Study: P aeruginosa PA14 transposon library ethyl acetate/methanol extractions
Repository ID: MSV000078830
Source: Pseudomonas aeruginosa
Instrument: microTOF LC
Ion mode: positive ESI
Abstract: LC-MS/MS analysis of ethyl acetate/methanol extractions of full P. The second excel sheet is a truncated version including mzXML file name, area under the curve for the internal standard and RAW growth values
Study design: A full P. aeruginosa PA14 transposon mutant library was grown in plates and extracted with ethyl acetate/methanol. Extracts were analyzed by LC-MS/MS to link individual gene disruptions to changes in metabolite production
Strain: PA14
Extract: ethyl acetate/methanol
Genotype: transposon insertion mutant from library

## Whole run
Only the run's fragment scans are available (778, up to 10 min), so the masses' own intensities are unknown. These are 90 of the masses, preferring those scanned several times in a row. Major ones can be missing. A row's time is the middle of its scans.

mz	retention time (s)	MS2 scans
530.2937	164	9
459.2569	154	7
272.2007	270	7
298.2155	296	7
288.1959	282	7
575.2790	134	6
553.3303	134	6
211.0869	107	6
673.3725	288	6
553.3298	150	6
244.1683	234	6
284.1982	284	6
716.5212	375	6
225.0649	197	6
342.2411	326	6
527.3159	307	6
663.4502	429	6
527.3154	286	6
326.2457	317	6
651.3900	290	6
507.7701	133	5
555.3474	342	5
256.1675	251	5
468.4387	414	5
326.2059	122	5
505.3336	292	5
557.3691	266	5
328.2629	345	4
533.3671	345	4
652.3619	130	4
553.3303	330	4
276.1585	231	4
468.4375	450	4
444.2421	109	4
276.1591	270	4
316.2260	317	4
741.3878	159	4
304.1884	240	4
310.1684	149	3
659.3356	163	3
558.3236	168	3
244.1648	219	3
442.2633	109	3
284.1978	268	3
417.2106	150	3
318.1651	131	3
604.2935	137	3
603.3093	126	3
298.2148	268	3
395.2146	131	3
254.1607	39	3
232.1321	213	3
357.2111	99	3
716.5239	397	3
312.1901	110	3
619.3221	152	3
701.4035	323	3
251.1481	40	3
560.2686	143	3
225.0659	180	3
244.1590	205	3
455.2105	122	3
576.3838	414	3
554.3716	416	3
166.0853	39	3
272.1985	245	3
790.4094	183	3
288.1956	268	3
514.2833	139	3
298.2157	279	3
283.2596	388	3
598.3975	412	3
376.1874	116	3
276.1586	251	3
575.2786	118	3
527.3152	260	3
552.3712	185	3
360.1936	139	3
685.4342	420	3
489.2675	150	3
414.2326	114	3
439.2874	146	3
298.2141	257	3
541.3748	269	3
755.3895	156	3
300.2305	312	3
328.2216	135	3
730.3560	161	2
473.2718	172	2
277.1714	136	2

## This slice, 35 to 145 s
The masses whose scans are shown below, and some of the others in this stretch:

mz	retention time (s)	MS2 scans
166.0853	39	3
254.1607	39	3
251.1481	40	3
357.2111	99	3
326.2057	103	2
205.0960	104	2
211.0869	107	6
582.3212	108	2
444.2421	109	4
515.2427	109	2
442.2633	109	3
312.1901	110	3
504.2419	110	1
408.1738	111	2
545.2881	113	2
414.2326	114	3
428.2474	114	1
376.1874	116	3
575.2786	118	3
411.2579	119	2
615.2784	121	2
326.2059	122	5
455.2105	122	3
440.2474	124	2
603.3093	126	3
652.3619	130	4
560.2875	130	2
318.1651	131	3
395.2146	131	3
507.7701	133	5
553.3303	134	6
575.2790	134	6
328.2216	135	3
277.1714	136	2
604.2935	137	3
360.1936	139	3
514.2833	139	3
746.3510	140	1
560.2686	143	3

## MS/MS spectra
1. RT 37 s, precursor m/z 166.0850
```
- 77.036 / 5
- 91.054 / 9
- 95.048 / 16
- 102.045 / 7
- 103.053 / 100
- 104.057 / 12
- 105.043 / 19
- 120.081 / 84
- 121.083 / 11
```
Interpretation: C9H12NO2+; most likely C9H11NO2 as [M+H]+. No structure assigned.
Possible structures for C9H11NO2 [M+H]+ (probability): Phenylalanine, NC(Cc1ccccc1)C(=O)O 0.29; other 0.71
Peak assignments: 120.081 = C8H10N+ loss of CH2O2; 103.053 = C8H7+ loss of CH5NO2; 95.048 = C6H7O+ loss of C3H5NO; 91.054 = C7H7+ loss of C2H5NO2

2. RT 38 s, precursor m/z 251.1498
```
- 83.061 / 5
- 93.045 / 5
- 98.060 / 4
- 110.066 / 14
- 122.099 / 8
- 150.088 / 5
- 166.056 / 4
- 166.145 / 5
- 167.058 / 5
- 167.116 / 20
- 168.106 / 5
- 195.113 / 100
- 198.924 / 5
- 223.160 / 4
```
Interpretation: C12H19N4O2+; most likely C12H18N4O2 as [M+H]+. No structure assigned. A better scan would help confirm this.
Possible structures for C12H18N4O2 [M+H]+ (probability): Cyclo(histidyl-leucyl), CC(C)CC1NC(=O)C(Cc2cnc[nH]2)NC1=O 0.30; other 0.70
Peak assignments: 195.113 = C10H15N2O2+ loss of C2H4N2; 167.058 = C6H7N4O2+ loss of C6H12; 98.060 = C5H8NO+; 93.045 = C5H5N2+; 83.061 = C4H7N2+

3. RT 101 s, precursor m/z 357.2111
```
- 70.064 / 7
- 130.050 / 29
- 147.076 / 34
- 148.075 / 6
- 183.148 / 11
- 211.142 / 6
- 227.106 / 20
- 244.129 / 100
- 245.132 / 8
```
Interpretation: [M+H]+ of C16H28N4O5; a weak lead is Ile-Pro-Gln, CCC(C)C(N)C(=O)N1CCCC1C(=O)NC(CCC(N)=O)C(=O)O or something close to it.
Possible structures for C16H28N4O5 [M+H]+ (probability): Ile-Pro-Gln, CCC(C)C(N)C(=O)N1CCCC1C(=O)NC(CCC(N)=O)C(=O)O 0.38; Leu-Pro-Gln, CC(C)CC(N)C(=O)N1CCCC1C(=O)NC(CCC(N)=O)C(=O)O 0.20; other 0.42
Peak assignments: 244.129 = C10H18N3O4+; 183.148 = C10H19N2O+; 148.075 = C9H10NO+; 147.076 = C5H11N2O3+; 130.050 = C5H8NO3+; 70.064 = C4H8N+

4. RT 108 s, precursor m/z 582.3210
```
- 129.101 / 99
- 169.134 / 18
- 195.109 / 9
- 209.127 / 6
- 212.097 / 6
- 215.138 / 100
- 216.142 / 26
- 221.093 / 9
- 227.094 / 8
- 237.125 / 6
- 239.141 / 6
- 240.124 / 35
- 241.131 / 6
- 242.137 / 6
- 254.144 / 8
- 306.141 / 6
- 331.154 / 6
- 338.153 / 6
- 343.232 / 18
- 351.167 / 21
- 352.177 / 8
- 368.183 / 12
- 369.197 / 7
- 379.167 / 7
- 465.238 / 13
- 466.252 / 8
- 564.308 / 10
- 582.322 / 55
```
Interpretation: Best ion formula, uncertain: C26H44N7O8+. A better scan would help confirm this.
Possible structures for C26H43N7O8 [M+H]+ (probability): CC(C)C(NC(=O)C1CCCN1C(=O)C(CCCCN)NC(=O)C(CCC(N)=O)NC(=O)C1CCC(=O)N1)C(=O)O (in silico) 0.11; other 0.89
Peak assignments: 582.322 = precursor; 564.308 = C26H42N7O7+ loss of H2O; 465.238 = C22H33N4O7+; 369.197 = C13H29N4O8+; 368.183 = C17H26N3O6+; 352.177 = C18H26NO6+; 351.167 = C16H23N4O5+; 254.144 = C7H20N5O5+; 227.094 = C12H11N4O+; 221.093 = C11H13N2O3+; 209.127 = C11H17N2O2+; 195.109 = C5H15N4O4+; 169.134 = C9H17N2O+

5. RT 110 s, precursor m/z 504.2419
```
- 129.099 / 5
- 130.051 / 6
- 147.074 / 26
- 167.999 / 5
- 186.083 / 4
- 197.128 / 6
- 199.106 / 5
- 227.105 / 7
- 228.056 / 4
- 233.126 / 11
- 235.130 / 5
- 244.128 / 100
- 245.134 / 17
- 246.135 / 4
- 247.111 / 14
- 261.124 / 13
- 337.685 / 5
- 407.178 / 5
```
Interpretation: C24H34N5O7+; most likely C24H33N5O7 as [M+H]+. No structure assigned. A better scan would help confirm this.
Possible structures for C24H33N5O7 [M+H]+ (probability): NC(=O)CCC(NC(=O)C1CCCN1C(=O)C(Cc1ccc(O)cc1)NC(=O)C1CCCN1)C(=O)O (in silico) 0.15; other 0.85
Peak assignments: 407.178 = C20H27N2O7+ loss of C4H7N3; 247.111 = C18H15O+; 244.128 = C10H18N3O4+; 197.128 = C10H17N2O2+; 130.051 = C5H8NO3+

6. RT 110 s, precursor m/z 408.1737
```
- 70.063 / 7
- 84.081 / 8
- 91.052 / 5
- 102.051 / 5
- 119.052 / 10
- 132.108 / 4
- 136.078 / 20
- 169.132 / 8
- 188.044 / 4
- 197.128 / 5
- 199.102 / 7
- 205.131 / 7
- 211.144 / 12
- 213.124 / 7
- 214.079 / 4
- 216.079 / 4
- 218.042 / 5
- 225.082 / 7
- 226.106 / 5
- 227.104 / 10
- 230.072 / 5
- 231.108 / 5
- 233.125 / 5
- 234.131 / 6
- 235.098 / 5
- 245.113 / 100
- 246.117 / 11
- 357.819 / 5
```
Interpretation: Best ion formula, uncertain: C19H26N3O7+.
Possible structures for C19H25N3O7 [M+H]+ (probability): Tyr-Pro-Glu, NC(Cc1ccc(O)cc1)C(=O)N1CCCC1C(=O)NC(CCC(=O)O)C(=O)O 0.31; other 0.69
Peak assignments: 245.113 = C10H17N2O5+; 235.098 = C13H15O4+; 234.131 = C10H20NO5+; 226.106 = C11H16NO4+; 216.079 = C16H10N+; 213.124 = C10H17N2O3+; 211.144 = C11H19N2O2+; 197.128 = C10H17N2O2+; 188.044 = C9H6N3O2+; 169.132 = C9H17N2O+; 91.052 = C2H7N2O2+; 84.081 = C5H10N+; 70.063 = C4H8N+

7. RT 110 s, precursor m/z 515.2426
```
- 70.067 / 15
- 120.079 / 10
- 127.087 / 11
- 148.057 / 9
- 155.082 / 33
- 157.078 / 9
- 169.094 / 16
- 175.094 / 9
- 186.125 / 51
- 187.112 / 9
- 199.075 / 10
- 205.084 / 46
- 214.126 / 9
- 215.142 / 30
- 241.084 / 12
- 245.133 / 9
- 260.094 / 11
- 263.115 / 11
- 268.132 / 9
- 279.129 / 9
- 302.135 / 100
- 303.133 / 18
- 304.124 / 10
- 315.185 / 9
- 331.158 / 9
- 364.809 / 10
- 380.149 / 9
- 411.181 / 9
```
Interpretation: C21H35N6O9+; most likely C21H34N6O9 as [M+H]+. No structure assigned. A better scan would help confirm this.
Possible structures for C21H34N6O9 [M+H]+ (probability): CC(C)C(NC(=O)C(N)CC(N)=O)C(=O)N1CCCC1C(=O)NCC(=O)NC(CCC(=O)O)C(=O)O (in silico) 0.17; other 0.83
Peak assignments: 315.185 = C10H27N4O7+; 304.124 = C10H18N5O6+; 302.135 = C12H20N3O6+; 279.129 = C9H19N4O6+; 215.142 = C15H19O+; 199.075 = C13H11O2+; 187.112 = C13H15O+; 186.125 = C8H16N3O2+; 155.082 = C7H11N2O2+; 127.087 = C6H11N2O+; 120.079 = C8H10N+; 70.067 = C4H8N+

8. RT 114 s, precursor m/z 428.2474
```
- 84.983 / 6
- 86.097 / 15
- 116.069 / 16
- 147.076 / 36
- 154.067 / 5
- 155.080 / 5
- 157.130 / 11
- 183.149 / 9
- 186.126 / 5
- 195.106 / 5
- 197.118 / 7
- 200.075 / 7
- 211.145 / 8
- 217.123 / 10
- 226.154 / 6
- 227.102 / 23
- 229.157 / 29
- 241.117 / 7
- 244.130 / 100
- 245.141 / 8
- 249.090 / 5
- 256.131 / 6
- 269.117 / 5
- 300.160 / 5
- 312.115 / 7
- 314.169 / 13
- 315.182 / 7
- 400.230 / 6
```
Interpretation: C19H34N5O6+; most likely C19H33N5O6 as [M+H]+. No structure assigned. A better scan would help confirm this.
Possible structures for C19H33N5O6 [M+H]+ (probability): CCC(C)C(NC(=O)C(C)N)C(=O)N1CCCC1C(=O)NC(CCC(N)=O)C(=O)O (in silico) 0.09; CC(C)CC(NC(=O)C(C)N)C(=O)N1CCCC1C(=O)NC(CCC(N)=O)C(=O)O (in silico) 0.06; other 0.85
Peak assignments: 314.169 = C14H24N3O5+; 244.130 = C10H18N3O4+; 241.117 = C11H17N2O4+; 227.102 = C10H15N2O4+; 226.154 = C11H20N3O2+; 217.123 = C14H17O2+; 211.145 = C11H19N2O2+; 197.118 = C11H17O3+; 186.126 = C13H16N+; 183.149 = C10H19N2O+; 154.067 = C11H8N+; 147.076 = C5H11N2O3+; 86.097 = C5H12N+

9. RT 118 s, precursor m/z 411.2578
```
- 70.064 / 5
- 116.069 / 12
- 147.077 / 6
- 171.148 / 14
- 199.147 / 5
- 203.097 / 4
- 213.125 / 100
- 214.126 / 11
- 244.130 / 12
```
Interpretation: C20H35N4O5+; most likely C20H34N4O5 as [M+H]+. No structure assigned. A better scan would help confirm this.
Possible structures for C20H34N4O5 [M+H]+ (probability): CC(C)C(N)C(=O)NC(C(=O)N1CCCC1C(=O)N1CCCC1C(=O)O)C(C)C 0.49; other 0.51
Peak assignments: 244.130 = C10H18N3O4+; 199.147 = C15H19+; 171.148 = C9H19N2O+; 147.077 = C5H11N2O3+; 70.064 = C4H8N+

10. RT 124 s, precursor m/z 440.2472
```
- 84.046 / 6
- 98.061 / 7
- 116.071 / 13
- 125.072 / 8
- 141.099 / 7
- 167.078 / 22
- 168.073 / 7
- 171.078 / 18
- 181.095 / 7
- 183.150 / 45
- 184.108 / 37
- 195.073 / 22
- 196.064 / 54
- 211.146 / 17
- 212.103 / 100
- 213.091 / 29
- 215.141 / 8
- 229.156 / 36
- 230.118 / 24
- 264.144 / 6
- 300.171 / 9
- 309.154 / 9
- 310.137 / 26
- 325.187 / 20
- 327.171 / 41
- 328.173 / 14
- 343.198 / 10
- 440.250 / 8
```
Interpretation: C20H34N5O6+; most likely C20H33N5O6 as [M+H]+. No structure assigned. A better scan would help confirm this.
Peak assignments: 440.250 = precursor; 343.198 = C15H27N4O5+ loss of C5H7NO; 327.171 = C19H23N2O3+; 325.187 = C15H25N4O4+; 310.137 = C14H20N3O5+; 309.154 = C14H21N4O4+; 300.171 = C17H22N3O2+; 230.118 = C14H16NO2+; 213.091 = C14H13O2+; 212.103 = C9H14N3O3+; 195.073 = C4H11N4O5+; 184.108 = C8H14N3O2+; 183.150 = C10H19N2O+; 125.072 = C6H9N2O+; 116.071 = C5H10NO2+; 98.061 = C5H8NO+; 84.046 = C4H6NO+

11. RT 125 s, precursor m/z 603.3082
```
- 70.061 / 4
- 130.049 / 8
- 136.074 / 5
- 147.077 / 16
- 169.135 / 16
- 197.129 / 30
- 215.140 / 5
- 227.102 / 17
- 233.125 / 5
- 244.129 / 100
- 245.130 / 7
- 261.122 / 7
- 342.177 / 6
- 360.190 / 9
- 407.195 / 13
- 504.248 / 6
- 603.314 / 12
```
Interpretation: [M+H]+ of C29H42N6O8; probably CC(C)C(N)C(=O)N1CCCC1C(=O)NC(Cc1ccc(O)cc1)C(=O)N1CCCC1C(=O)NC(CCC(N)=O)C(=O)O or a near isomer.
Peak assignments: 603.314 = precursor; 504.248 = C24H34N5O7+ loss of C5H9NO; 244.129 = C10H18N3O4+; 233.125 = C8H17N4O4+; 215.140 = C10H19N2O3+; 197.129 = C10H17N2O2+; 169.135 = C9H17N2O+; 147.077 = C5H11N2O3+; 130.049 = C5H8NO3+

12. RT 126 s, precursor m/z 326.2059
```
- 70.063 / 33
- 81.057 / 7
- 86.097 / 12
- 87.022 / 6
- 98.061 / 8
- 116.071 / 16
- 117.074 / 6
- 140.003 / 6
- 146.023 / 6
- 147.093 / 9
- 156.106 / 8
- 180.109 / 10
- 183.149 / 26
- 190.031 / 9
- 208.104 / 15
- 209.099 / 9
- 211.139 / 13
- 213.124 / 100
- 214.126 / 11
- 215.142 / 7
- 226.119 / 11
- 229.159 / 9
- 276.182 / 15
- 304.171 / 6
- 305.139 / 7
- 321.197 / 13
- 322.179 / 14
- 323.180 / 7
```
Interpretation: C16H28N3O4+; most likely C16H27N3O4 as [M+H]+. No structure assigned.
Possible structures for C16H27N3O4 [M+H]+ (probability): Ile-Pro-Pro, CCC(C)C(N)C(=O)N1CCCC1C(=O)N1CCCC1C(=O)O 0.31; Leu-Pro-Pro, CC(C)CC(N)C(=O)N1CCCC1C(=O)N1CCCC1C(=O)O 0.29; Pro-Ile-Pro, CCC(C)C(NC(=O)C1CCCN1)C(=O)N1CCCC1C(=O)O 0.07; other 0.33
Peak assignments: 226.119 = C10H16N3O3+; 213.124 = C10H17N2O3+; 183.149 = C10H19N2O+; 147.093 = C9H11N2+; 116.071 = C5H10NO2+; 98.061 = C5H8NO+; 86.097 = C5H12N+

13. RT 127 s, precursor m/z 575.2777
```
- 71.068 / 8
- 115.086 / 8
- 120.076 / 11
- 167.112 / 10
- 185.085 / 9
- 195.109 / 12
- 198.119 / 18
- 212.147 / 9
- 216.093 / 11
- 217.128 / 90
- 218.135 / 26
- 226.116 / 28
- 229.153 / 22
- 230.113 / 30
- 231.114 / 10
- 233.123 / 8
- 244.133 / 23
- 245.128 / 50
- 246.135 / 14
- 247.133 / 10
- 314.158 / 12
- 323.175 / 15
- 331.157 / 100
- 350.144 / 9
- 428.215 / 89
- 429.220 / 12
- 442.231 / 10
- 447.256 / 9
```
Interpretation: [M+H]+ of C27H38N6O8; probably NC(=O)CCC(NC(=O)C1CCCN1C(=O)C1CCCN1C(=O)C(N)Cc1ccccc1)C(=O)NC(CO)C(=O)O or a near isomer. Likely class: Polypeptides.
Peak assignments: 350.144 = C15H20N5O5+; 245.128 = C14H17N2O2+; 244.133 = C15H18NO2+; 233.123 = C8H17N4O4+; 230.113 = C9H16N3O4+; 229.153 = C11H21N2O3+; 226.116 = C5H16N5O5+; 217.128 = C8H17N4O3+; 195.109 = C5H15N4O4+; 120.076 = C3H10N3O2+; 115.086 = C5H11N2O+

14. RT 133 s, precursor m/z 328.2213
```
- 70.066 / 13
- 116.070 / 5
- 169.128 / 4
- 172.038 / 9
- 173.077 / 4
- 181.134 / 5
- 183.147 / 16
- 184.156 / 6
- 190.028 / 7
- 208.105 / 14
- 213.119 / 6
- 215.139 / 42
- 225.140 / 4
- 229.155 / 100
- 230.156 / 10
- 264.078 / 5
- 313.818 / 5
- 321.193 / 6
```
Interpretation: Best ion formula, uncertain: C16H30N3O4+.
Possible structures for C16H29N3O4 [M+H]+ (probability): Diprotin B, CC(C)CC(NC(=O)C1CCCN1C(=O)C(N)C(C)C)C(=O)O 0.15; Ile-Pro-Val, CCC(C)C(N)C(=O)N1CCCC1C(=O)NC(C(=O)O)C(C)C 0.13; CCC(C)C(NC(=O)C1CCCN1C(=O)C(N)C(C)C)C(=O)O 0.12; other 0.60
Peak assignments: 229.155 = C11H21N2O3+ loss of C5H9NO; 225.140 = C15H17N2+; 215.139 = C10H19N2O3+; 183.147 = C10H19N2O+; 181.134 = C10H17N2O+; 172.038 = C10H6NO2+; 116.070 = C5H10NO2+; 70.066 = C4H8N+

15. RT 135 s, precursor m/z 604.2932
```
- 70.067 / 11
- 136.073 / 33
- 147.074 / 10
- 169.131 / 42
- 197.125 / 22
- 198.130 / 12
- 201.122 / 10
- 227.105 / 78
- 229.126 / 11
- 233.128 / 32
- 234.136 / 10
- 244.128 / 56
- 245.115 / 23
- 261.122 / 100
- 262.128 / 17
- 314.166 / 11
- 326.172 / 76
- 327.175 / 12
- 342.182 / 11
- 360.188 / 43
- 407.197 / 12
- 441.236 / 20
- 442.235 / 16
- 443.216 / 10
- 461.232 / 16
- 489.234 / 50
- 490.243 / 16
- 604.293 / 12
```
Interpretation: [M+H]+ of C29H41N5O9; probably beta-casochemotide-1, CC(C)C(NC(=O)C1CCCN1C(=O)C(N)Cc1ccc(O)cc1)C(=O)NC(CCC(=O)O)C(=O)N1CCCC1C(=O)O or a near isomer.
Peak assignments: 604.293 = precursor; 489.234 = C24H33N4O7+; 461.232 = C24H33N2O7+; 342.182 = C19H24N3O3+; 233.128 = C13H17N2O2+; 227.105 = C15H15O2+; 198.130 = C14H16N+; 197.125 = C5H17N4O4+; 136.073 = C3H10N3O3+; 70.067 = C4H8N+

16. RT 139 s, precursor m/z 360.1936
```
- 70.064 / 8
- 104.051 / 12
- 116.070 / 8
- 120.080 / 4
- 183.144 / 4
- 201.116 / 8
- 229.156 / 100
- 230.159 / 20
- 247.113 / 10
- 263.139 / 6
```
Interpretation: C16H30N3O4S+; most likely C16H29N3O4S as [M+H]+. No structure assigned.
Possible structures for C16H29N3O4S [M+H]+ (probability): Met-Pro-Ile, CCC(C)C(NC(=O)C1CCCN1C(=O)C(N)CCSC)C(=O)O 0.26; Met-Pro-Leu, CSCCC(N)C(=O)N1CCCC1C(=O)NC(CC(C)C)C(=O)O 0.21; other 0.53
Peak assignments: 263.139 = C14H19N2O3+; 229.156 = C11H21N2O3+; 120.080 = C8H10N+; 116.070 = C5H10NO2+; 104.051 = C7H6N+; 70.064 = C4H8N+

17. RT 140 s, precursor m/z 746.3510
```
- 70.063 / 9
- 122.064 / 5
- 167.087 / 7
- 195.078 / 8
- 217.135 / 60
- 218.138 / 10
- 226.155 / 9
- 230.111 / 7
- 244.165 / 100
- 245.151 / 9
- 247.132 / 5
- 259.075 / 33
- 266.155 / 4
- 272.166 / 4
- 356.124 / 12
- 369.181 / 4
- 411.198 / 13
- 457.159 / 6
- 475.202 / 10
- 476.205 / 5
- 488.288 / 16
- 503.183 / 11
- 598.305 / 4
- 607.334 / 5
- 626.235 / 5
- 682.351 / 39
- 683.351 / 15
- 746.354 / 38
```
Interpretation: C35H52N7O9S+; most likely C35H51N7O9S as [M+H]+. No structure assigned.
Possible structures for C35H51N7O9S [M+H]+ (probability): CS(=O)CCC(NC(=O)C1CCC(=O)N1)C(=O)N1CCCC1C(=O)NC(Cc1ccccc1)C(=O)N1CCCC1C(=O)NC(CCCCN)C(=O)O (in silico) 0.19; other 0.81
Peak assignments: 746.354 = precursor; 244.165 = C11H22N3O3+; 226.155 = C11H20N3O2+; 122.064 = C4H12NOS+; 70.063 = C4H8N+

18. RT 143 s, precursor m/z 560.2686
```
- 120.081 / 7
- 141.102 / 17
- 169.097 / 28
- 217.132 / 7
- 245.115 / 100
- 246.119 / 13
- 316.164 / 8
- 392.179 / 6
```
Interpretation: [M+H]+ of C27H37N5O8; probably CC(N)C(=O)N1CCCC1C(=O)NC(Cc1ccccc1)C(=O)N1CCCC1C(=O)NC(CCC(=O)O)C(=O)O or a near isomer.
Peak assignments: 217.132 = C13H17N2O+; 169.097 = C8H13N2O2+; 141.102 = C7H13N2O+; 120.081 = C8H10N+

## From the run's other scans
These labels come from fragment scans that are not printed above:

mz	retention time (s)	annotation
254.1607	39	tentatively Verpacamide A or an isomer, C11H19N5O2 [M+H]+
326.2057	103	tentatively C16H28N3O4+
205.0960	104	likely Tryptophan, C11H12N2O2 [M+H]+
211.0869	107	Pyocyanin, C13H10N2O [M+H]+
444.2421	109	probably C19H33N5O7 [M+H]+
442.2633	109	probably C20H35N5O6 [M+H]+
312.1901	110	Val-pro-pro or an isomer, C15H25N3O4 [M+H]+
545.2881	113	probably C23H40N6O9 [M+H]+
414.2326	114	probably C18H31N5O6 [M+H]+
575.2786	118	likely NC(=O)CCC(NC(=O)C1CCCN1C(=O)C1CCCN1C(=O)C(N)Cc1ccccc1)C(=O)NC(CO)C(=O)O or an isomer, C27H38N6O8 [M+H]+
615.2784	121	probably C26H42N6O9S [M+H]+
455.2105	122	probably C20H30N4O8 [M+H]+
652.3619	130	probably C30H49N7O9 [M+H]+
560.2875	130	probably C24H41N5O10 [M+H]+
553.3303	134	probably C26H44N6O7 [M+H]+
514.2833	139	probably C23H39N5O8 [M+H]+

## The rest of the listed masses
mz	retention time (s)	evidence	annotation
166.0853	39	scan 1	probably C9H11NO2 [M+H]+
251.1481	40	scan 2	probably C12H18N4O2 [M+H]+
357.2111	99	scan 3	tentatively Ile-Pro-Gln or an isomer, C16H28N4O5 [M+H]+
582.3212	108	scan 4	tentatively C26H44N7O8+
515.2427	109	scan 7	probably C21H34N6O9 [M+H]+
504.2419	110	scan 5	probably C24H33N5O7 [M+H]+
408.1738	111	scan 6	tentatively C19H26N3O7+
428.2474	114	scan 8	probably C19H33N5O6 [M+H]+
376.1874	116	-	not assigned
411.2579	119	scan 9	probably C20H34N4O5 [M+H]+
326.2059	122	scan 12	probably C16H27N3O4 [M+H]+
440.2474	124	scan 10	probably C20H33N5O6 [M+H]+
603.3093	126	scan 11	likely CC(C)C(N)C(=O)N1CCCC1C(=O)NC(Cc1ccc(O)cc1)C(=O)N1CCCC1C(=O)NC(CCC(N)=O)C(=O)O or an isomer, C29H42N6O8 [M+H]+
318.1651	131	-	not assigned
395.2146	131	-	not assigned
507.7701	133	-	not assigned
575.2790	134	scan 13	likely NC(=O)CCC(NC(=O)C1CCCN1C(=O)C1CCCN1C(=O)C(N)Cc1ccccc1)C(=O)NC(CO)C(=O)O or an isomer, C27H38N6O8 [M+H]+
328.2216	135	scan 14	tentatively C16H30N3O4+
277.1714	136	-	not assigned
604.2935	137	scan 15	likely beta-casochemotide-1 or an isomer, C29H41N5O9 [M+H]+
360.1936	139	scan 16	probably C16H29N3O4S [M+H]+
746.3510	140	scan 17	probably C35H51N7O9S [M+H]+
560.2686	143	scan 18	likely CC(N)C(=O)N1CCCC1C(=O)NC(Cc1ccccc1)C(=O)N1CCCC1C(=O)NC(CCC(=O)O)C(=O)O or an isomer, C27H37N5O8 [M+H]+